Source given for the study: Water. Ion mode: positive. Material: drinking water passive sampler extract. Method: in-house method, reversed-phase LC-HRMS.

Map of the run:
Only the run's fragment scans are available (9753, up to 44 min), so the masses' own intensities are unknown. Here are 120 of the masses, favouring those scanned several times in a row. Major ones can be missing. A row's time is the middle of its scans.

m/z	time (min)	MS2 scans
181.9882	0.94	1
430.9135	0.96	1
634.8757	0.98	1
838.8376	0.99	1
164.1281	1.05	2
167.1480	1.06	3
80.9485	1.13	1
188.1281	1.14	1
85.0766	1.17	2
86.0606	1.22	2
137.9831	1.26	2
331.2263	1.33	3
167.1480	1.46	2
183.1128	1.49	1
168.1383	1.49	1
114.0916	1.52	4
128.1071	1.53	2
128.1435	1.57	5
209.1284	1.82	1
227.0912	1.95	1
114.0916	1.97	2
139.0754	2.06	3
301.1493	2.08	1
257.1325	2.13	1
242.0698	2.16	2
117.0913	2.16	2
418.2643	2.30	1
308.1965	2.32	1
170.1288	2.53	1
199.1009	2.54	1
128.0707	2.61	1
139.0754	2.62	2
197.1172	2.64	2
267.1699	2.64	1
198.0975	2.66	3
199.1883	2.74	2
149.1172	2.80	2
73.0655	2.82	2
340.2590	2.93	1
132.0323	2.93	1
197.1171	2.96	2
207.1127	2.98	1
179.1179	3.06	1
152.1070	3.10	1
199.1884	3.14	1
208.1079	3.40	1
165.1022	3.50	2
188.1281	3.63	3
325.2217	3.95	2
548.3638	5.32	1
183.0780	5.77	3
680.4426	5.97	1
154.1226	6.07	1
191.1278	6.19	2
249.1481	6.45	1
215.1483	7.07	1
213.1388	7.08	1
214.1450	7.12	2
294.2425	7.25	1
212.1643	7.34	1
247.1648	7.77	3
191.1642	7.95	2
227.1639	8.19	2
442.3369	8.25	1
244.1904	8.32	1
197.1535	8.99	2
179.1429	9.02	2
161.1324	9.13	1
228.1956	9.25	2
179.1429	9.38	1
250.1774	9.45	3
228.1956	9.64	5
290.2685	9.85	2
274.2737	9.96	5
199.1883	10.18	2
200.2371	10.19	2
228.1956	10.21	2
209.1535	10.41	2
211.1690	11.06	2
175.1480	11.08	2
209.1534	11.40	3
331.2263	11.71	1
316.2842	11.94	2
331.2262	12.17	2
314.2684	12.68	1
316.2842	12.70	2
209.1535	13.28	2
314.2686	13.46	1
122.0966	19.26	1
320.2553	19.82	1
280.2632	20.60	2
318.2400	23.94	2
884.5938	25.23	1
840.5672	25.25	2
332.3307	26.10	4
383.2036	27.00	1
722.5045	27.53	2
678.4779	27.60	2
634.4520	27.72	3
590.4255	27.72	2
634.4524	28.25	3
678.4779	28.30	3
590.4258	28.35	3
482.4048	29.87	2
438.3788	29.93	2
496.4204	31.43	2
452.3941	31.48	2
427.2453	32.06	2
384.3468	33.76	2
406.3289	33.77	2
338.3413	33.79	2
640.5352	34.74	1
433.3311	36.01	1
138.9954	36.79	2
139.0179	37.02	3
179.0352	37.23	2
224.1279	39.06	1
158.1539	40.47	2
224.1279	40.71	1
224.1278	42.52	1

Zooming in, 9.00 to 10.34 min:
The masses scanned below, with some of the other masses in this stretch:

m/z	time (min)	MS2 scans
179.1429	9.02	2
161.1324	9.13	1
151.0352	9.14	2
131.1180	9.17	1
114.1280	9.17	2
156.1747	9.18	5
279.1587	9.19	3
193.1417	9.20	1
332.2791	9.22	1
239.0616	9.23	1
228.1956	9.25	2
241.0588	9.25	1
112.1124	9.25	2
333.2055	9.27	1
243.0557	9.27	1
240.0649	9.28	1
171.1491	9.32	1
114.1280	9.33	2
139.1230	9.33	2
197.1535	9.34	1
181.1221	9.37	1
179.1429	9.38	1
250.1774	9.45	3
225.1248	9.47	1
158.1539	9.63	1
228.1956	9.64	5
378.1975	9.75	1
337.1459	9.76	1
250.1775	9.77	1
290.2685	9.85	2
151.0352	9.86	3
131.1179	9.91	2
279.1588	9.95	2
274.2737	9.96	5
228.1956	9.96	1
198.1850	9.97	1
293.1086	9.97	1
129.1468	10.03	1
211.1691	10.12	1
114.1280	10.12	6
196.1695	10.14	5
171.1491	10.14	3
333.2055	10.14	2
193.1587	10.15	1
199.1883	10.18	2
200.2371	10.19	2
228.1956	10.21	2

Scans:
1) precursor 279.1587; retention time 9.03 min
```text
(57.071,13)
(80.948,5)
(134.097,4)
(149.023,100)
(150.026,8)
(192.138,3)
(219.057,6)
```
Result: Ion C16H23O4+, likely [M+H]+ of C16H22O4; structure open. A better scan would help confirm this. (p = 0.93).
Annotated peaks:
57.071: C4H9+
149.023: C8H5O3+
Ranked candidates for C16H22O4 [M+H]+:
Dibutyl phthalate, CCCCOC(=O)c1ccccc1C(=O)OCCCC 0.14
Diisobutyl phthalate, CC(C)COC(=O)c1ccccc1C(=O)OCC(C)C 0.07
Octyl hydrogen phthalate, CCCCCCCCOC(=O)c1ccccc1C(=O)O 0.03
other 0.76

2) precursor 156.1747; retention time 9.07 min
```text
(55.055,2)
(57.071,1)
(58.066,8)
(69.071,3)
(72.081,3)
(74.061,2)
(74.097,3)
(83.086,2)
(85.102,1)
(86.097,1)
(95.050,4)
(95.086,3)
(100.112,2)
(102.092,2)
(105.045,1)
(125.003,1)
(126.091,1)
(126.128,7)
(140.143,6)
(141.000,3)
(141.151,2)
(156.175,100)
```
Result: Composition C10H22N+; not identified further. A better scan would help confirm this. (p = 0.96).
Annotated peaks:
55.055: C4H7+
57.071: C4H9+
58.066: C3H8N+
69.071: C5H9+
72.081: C4H10N+
74.097: C4H12N+
83.086: C6H11+
85.102: C6H13+
86.097: C5H12N+
100.112: C6H14N+
126.128: C8H16N+
140.143: C9H18N+
156.175: precursor

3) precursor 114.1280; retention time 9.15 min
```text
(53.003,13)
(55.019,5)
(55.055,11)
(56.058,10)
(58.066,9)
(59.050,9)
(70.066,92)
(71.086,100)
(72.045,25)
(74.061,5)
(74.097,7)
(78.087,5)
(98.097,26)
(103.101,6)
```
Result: Ion formula probably C7H16N+. (p = 0.67).
Annotated peaks:
55.055: C4H7+
58.066: C3H8N+
70.066: C4H8N+
71.086: C5H11+
74.097: C4H12N+
98.097: C6H12N+

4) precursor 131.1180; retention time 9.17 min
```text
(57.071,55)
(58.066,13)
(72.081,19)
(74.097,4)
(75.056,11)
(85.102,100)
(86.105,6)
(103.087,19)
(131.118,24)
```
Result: Ion C6H15N2O+, likely [M+H]+ of C6H14N2O; structure open. (p = 0.93).
Annotated peaks:
57.071: C4H9+
58.066: C3H8N+
72.081: C4H10N+
75.056: C2H7N2O+
103.087: C4H11N2O+
131.118: precursor
Ranked candidates for C6H14N2O [M+H]+:
N-butyl-N-ethylnitrous amide, CCCCN(CC)N=O 0.31
other 0.69

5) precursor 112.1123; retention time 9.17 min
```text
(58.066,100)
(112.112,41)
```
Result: Ion formula probably C7H14N+. The call may need more than this one scan. (p = 0.54).
Annotated peaks:
58.066: C3H8N+
112.112: precursor
Ranked candidates for C7H14N [M]+:
1,1-dimethyl-3,6-dihydro-2H-pyridin-1-ium, C[N+]1(C)CC=CCC1 0.18
other 0.82

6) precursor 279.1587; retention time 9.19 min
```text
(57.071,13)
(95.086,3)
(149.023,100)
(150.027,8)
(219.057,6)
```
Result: Ion C16H23O4+, likely [M+H]+ of C16H22O4; structure open. (p = 0.93). Class: Benzene and substituted derivatives. A better scan would help confirm this.
Annotated peaks:
57.071: C4H9+
149.023: C8H5O3+
Ranked candidates for C16H22O4 [M+H]+:
Dibutyl phthalate, CCCCOC(=O)c1ccccc1C(=O)OCCCC 0.13
Diisobutyl phthalate, CC(C)COC(=O)c1ccccc1C(=O)OCC(C)C 0.05
CC(=O)OCc1c(C)c(C)c(C)c(COC(C)=O)c1C 0.05
CC(=O)OCc1c(C)c(C)c(C)c(C)c1COC(C)=O 0.03
other 0.74

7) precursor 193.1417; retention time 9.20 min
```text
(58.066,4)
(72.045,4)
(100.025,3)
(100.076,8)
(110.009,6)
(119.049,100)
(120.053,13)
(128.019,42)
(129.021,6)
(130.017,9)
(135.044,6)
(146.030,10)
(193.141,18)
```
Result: Composition C12H18NO+; not identified further. (p = 0.98) Class: Benzene and substituted derivatives. The selected precursor is its M+1 isotope peak.

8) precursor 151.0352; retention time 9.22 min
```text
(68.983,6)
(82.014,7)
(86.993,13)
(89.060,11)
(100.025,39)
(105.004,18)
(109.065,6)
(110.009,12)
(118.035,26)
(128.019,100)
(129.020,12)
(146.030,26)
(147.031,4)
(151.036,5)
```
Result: Reads as magnesium adduct ion (MgC5H7N2O2+). (p = 0.79)

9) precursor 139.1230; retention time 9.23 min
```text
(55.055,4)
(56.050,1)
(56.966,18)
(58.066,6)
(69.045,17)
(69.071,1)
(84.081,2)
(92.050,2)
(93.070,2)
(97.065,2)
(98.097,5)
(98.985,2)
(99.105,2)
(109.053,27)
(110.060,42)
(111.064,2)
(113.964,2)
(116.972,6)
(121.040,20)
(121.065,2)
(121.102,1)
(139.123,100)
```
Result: By mass alone: 98.097 C6H12N+. No formula scored well. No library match.

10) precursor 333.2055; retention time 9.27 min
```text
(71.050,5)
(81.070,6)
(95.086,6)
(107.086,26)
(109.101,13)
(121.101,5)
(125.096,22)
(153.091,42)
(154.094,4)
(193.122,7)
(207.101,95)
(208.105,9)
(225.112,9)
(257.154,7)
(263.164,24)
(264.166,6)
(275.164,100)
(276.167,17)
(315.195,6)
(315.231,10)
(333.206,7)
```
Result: Tentatively Cannabichromanon, CCCCCc1cc(O)c2c(c1)OC(C)(C)C(CCC(C)=O)C2=O or a related isomer (C20H28O4, [M+H]+). (p = 0.52).
Annotated peaks:
71.050: C4H7O+
81.070: C6H9+
95.086: C7H11+
107.086: C8H11+
109.101: C8H13+
121.101: C9H13+
125.096: C8H13O+
153.091: C9H13O2+
193.122: C12H17O2+
207.101: C12H15O3+
225.112: C12H17O4+
257.154: C17H21O2+
263.164: C16H23O3+
275.164: C17H23O3+
315.195: C20H27O3+
333.206: precursor
Ranked candidates for C20H28O4 [M+H]+:
Cannabichromanon, CCCCCc1cc(O)c2c(c1)OC(C)(C)C(CCC(C)=O)C2=O 0.47
other 0.53

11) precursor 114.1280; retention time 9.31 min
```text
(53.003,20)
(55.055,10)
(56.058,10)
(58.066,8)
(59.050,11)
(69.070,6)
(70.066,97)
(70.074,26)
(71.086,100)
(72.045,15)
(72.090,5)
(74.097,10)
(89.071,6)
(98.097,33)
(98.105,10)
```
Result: Ion formula probably C7H16N+. (p = 0.67).
Annotated peaks:
55.055: C4H7+
58.066: C3H8N+
69.070: C5H9+
70.066: C4H8N+
71.086: C5H11+
74.097: C4H12N+
98.097: C6H12N+

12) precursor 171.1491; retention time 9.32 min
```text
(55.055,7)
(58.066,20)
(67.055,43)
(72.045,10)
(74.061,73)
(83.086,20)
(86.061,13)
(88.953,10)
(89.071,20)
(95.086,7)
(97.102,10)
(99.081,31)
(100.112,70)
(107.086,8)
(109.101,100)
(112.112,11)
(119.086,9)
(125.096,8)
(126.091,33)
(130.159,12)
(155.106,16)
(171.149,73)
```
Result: Ion C9H19N2O+, likely [M+H]+ of C9H18N2O; structure open. (p = 0.85).
Annotated peaks:
55.055: C4H7+
58.066: C3H8N+
67.055: C5H7+
72.045: C3H6NO+
74.061: C3H8NO+
83.086: C6H11+
86.061: C4H8NO+
89.071: C3H9N2O+
95.086: C7H11+
97.102: C7H13+
99.081: C6H11O+
100.112: C6H14N+
107.086: C8H11+
109.101: C8H13+
112.112: C7H14N+
125.096: C8H13O+
126.091: C7H12NO+
171.149: precursor

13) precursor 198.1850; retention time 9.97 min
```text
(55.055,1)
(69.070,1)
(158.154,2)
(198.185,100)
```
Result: Ion C12H24NO+, likely [M+H]+ of C12H23NO; structure open. (p = 0.88).
Annotated peaks:
55.055: C4H7+
69.070: C5H9+
158.154: C9H20NO+
198.185: precursor

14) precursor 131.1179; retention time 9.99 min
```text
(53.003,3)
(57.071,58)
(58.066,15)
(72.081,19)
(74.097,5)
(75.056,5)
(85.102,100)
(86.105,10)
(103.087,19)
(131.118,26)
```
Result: Ion C6H15N2O+, likely [M+H]+ of C6H14N2O; structure open. (p = 0.93).
Annotated peaks:
57.071: C4H9+
58.066: C3H8N+
72.081: C4H10N+
74.097: C4H12N+
75.056: C2H7N2O+
103.087: C4H11N2O+
131.118: precursor
Ranked candidates for C6H14N2O [M+H]+:
N-butyl-N-ethylnitrous amide, CCCCN(CC)N=O 0.31
other 0.69

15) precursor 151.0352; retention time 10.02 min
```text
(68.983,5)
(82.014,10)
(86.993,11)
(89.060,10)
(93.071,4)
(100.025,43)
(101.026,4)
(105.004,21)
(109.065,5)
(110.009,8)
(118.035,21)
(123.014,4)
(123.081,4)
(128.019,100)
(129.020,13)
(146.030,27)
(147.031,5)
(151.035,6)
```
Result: Reads as magnesium adduct ion (MgC5H7N2O2+). (p = 0.79)

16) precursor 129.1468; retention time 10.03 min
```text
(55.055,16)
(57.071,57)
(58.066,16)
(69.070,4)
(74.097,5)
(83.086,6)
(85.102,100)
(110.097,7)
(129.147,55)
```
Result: No formula scored well. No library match.

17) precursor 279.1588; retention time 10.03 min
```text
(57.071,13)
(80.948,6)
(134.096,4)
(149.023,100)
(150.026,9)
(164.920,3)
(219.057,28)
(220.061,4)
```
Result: Ion C16H23O4+, likely [M+H]+ of C16H22O4; structure open. (p = 0.93). Class: Benzene and substituted derivatives. A better scan would help confirm this.
Annotated peaks:
57.071: C4H9+
149.023: C8H5O3+

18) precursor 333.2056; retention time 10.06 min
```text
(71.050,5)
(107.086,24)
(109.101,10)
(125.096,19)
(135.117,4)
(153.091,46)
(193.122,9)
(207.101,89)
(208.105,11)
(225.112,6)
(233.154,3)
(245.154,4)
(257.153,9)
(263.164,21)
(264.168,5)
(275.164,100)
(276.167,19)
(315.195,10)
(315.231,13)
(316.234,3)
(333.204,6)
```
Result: Tentatively Cannabichromanon, CCCCCc1cc(O)c2c(c1)OC(C)(C)C(CCC(C)=O)C2=O or a related isomer (C20H28O4, [M+H]+). (p = 0.52). Class: Benzopyrans.
Annotated peaks:
71.050: C4H7O+
107.086: C8H11+
109.101: C8H13+
125.096: C8H13O+
135.117: C10H15+
153.091: C9H13O2+
193.122: C12H17O2+
207.101: C12H15O3+
225.112: C12H17O4+
245.154: C16H21O2+
257.153: C17H21O2+
263.164: C16H23O3+
275.164: C17H23O3+
315.195: C20H27O3+
333.204: precursor
Ranked candidates for C20H28O4 [M+H]+:
Cannabichromanon, CCCCCc1cc(O)c2c(c1)OC(C)(C)C(CCC(C)=O)C2=O 0.47
other 0.53

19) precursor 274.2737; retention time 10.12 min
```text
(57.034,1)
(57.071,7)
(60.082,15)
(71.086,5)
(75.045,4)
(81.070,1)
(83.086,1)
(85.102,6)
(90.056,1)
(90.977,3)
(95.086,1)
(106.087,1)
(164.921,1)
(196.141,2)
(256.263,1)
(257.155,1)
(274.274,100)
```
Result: Ion formula probably C16H36NO2+. The call may need more than this one scan. (p = 0.84).
Annotated peaks:
57.034: C3H5O+
57.071: C4H9+
60.082: C3H10N+
71.086: C5H11+
75.045: C3H7O2+
81.070: C6H9+
85.102: C6H13+
90.056: C3H8NO2+
274.274: precursor

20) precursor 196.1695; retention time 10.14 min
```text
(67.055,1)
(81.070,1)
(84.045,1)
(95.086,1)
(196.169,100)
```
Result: Composition C12H22NO+; not identified further. (p = 1.00).
Annotated peaks:
67.055: C5H7+
81.070: C6H9+
84.045: C4H6NO+
95.086: C7H11+
196.169: precursor
Ranked candidates for C12H21NO [M+H]+:
N-prop-2-ynylnonanamide, C#CCNC(=O)CCCCCCCC 0.07
CCCCCC=CCC1CCC(=O)N1 (in silico) 0.05
other 0.88

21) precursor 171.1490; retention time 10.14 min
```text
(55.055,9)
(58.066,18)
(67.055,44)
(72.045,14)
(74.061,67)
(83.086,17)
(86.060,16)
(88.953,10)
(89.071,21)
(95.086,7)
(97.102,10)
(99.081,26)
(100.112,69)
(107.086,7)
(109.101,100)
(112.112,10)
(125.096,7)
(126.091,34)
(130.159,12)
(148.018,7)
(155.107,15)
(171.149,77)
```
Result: Ion C9H19N2O+, likely [M+H]+ of C9H18N2O; structure open. (p = 0.85).
Annotated peaks:
55.055: C4H7+
58.066: C3H8N+
67.055: C5H7+
72.045: C3H6NO+
74.061: C3H8NO+
83.086: C6H11+
86.060: C4H8NO+
89.071: C3H9N2O+
95.086: C7H11+
97.102: C7H13+
99.081: C6H11O+
100.112: C6H14N+
107.086: C8H11+
109.101: C8H13+
112.112: C7H14N+
125.096: C8H13O+
126.091: C7H12NO+
171.149: precursor

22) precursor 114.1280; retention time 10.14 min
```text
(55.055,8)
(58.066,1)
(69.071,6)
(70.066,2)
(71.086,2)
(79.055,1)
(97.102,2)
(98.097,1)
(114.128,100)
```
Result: Ion C7H16N+, likely [M+H]+ of C7H15N; structure open. (p = 0.99).
Annotated peaks:
55.055: C4H7+
58.066: C3H8N+
69.071: C5H9+
70.066: C4H8N+
71.086: C5H11+
97.102: C7H13+
98.097: C6H12N+
114.128: precursor
Ranked candidates for C7H15N [M+H]+:
Azocane, C1CCCNCCC1 0.10
2,6-Dimethylpiperidine, CC1CCCC(C)N1 0.04
hept-6-en-1-amine, C=CCCCCCN 0.03
N-ethenyl-3-methylbutan-1-amine, C=CNCCC(C)C 0.03
other 0.80

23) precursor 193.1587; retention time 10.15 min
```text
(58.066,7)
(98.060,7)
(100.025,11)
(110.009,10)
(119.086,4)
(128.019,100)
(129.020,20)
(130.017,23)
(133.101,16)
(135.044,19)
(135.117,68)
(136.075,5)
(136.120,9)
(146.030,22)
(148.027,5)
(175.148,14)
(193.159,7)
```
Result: Ion formula probably C13H21O+. Much of the strong signal is not assigned to this ion.

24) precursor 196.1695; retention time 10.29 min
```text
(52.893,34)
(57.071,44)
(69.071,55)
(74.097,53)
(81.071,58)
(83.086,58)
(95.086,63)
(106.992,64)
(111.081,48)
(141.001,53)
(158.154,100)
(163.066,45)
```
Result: Composition C12H22NO+; not identified further. (p = 0.99).
Annotated peaks:
57.071: C4H9+
69.071: C5H9+
74.097: C4H12N+
81.071: C6H9+
83.086: C6H11+
95.086: C7H11+
111.081: C7H11O+
158.154: C9H20NO+

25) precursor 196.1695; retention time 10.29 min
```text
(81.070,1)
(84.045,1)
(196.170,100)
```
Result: Composition C12H22NO+; not identified further. (p = 0.99).
Annotated peaks:
81.070: C6H9+
84.045: C4H6NO+
196.170: precursor
Ranked candidates for C12H21NO [M+H]+:
N-prop-2-ynylnonanamide, C#CCNC(=O)CCCCCCCC 0.07
CCCCCC=CCC1CCC(=O)N1 (in silico) 0.03
other 0.90

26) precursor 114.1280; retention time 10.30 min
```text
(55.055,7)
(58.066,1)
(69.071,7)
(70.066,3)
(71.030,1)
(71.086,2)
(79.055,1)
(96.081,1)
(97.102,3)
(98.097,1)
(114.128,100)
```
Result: Ion formula probably C7H16N+. The call may need more than this one scan. (p = 0.72).
Annotated peaks:
55.055: C4H7+
58.066: C3H8N+
69.071: C5H9+
70.066: C4H8N+
71.086: C5H11+
97.102: C7H13+
98.097: C6H12N+
114.128: precursor

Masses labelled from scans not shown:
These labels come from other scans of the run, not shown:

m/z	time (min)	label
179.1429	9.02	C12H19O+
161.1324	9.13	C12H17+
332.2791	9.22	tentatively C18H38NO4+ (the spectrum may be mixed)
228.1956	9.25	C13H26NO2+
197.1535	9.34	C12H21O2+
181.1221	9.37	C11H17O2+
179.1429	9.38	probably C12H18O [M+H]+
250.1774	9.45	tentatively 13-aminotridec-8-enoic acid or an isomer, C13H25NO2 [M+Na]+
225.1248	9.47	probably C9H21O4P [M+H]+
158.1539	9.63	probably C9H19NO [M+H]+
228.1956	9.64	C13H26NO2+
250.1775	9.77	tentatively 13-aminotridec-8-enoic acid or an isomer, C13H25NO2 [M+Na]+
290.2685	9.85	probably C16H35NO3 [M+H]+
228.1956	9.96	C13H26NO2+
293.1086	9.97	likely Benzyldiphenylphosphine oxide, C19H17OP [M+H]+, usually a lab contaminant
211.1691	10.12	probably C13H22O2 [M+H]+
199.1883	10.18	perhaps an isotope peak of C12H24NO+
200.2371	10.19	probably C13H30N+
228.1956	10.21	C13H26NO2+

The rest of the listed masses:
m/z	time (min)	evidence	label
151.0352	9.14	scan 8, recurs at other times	probably a magnesium adduct ion (perhaps background, or a peak's tail)
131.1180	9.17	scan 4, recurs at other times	probably C6H14N2O [M+H]+ (perhaps background, or a peak's tail)
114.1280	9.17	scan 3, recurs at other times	tentatively C7H16N+ (perhaps background, or a peak's tail)
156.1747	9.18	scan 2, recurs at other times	probably C10H22N+ (perhaps background, or a peak's tail)
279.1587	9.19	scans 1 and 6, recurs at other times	probably C16H22O4 [M+H]+ (perhaps background, or a peak's tail)
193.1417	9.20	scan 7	perhaps an isotope peak of C12H18NO+
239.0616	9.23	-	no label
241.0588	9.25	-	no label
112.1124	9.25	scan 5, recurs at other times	tentatively C7H14N+ (perhaps background, or a peak's tail)
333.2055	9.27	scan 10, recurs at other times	tentatively Cannabichromanon or an isomer, C20H28O4 [M+H]+ (perhaps background, or a peak's tail)
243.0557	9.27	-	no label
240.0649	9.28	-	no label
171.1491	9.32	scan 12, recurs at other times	probably C9H18N2O [M+H]+ (perhaps background, or a peak's tail)
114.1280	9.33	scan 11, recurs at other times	tentatively C7H16N+ (perhaps background, or a peak's tail)
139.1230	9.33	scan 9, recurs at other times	no label (perhaps background, or a peak's tail)
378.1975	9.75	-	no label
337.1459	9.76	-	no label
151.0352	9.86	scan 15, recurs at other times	probably a magnesium adduct ion (perhaps background, or a peak's tail)
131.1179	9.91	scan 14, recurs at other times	probably C6H14N2O [M+H]+ (perhaps background, or a peak's tail)
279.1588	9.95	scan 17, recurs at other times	probably C16H22O4 [M+H]+ (perhaps background, or a peak's tail)
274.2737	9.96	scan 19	tentatively C16H36NO2+
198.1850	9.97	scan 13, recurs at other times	probably C12H23NO [M+H]+ (perhaps background, or a peak's tail)
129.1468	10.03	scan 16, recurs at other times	no label (perhaps background, or a peak's tail)
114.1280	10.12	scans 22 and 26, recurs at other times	probably C7H15N [M+H]+ (perhaps background, or a peak's tail)
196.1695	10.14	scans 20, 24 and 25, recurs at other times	C12H22NO+ (perhaps background, or a peak's tail)
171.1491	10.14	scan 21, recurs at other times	probably C9H18N2O [M+H]+ (perhaps background, or a peak's tail)
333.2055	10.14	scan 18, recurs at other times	tentatively Cannabichromanon or an isomer, C20H28O4 [M+H]+ (perhaps background, or a peak's tail)
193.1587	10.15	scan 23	tentatively C13H21O+ (the spectrum may be mixed)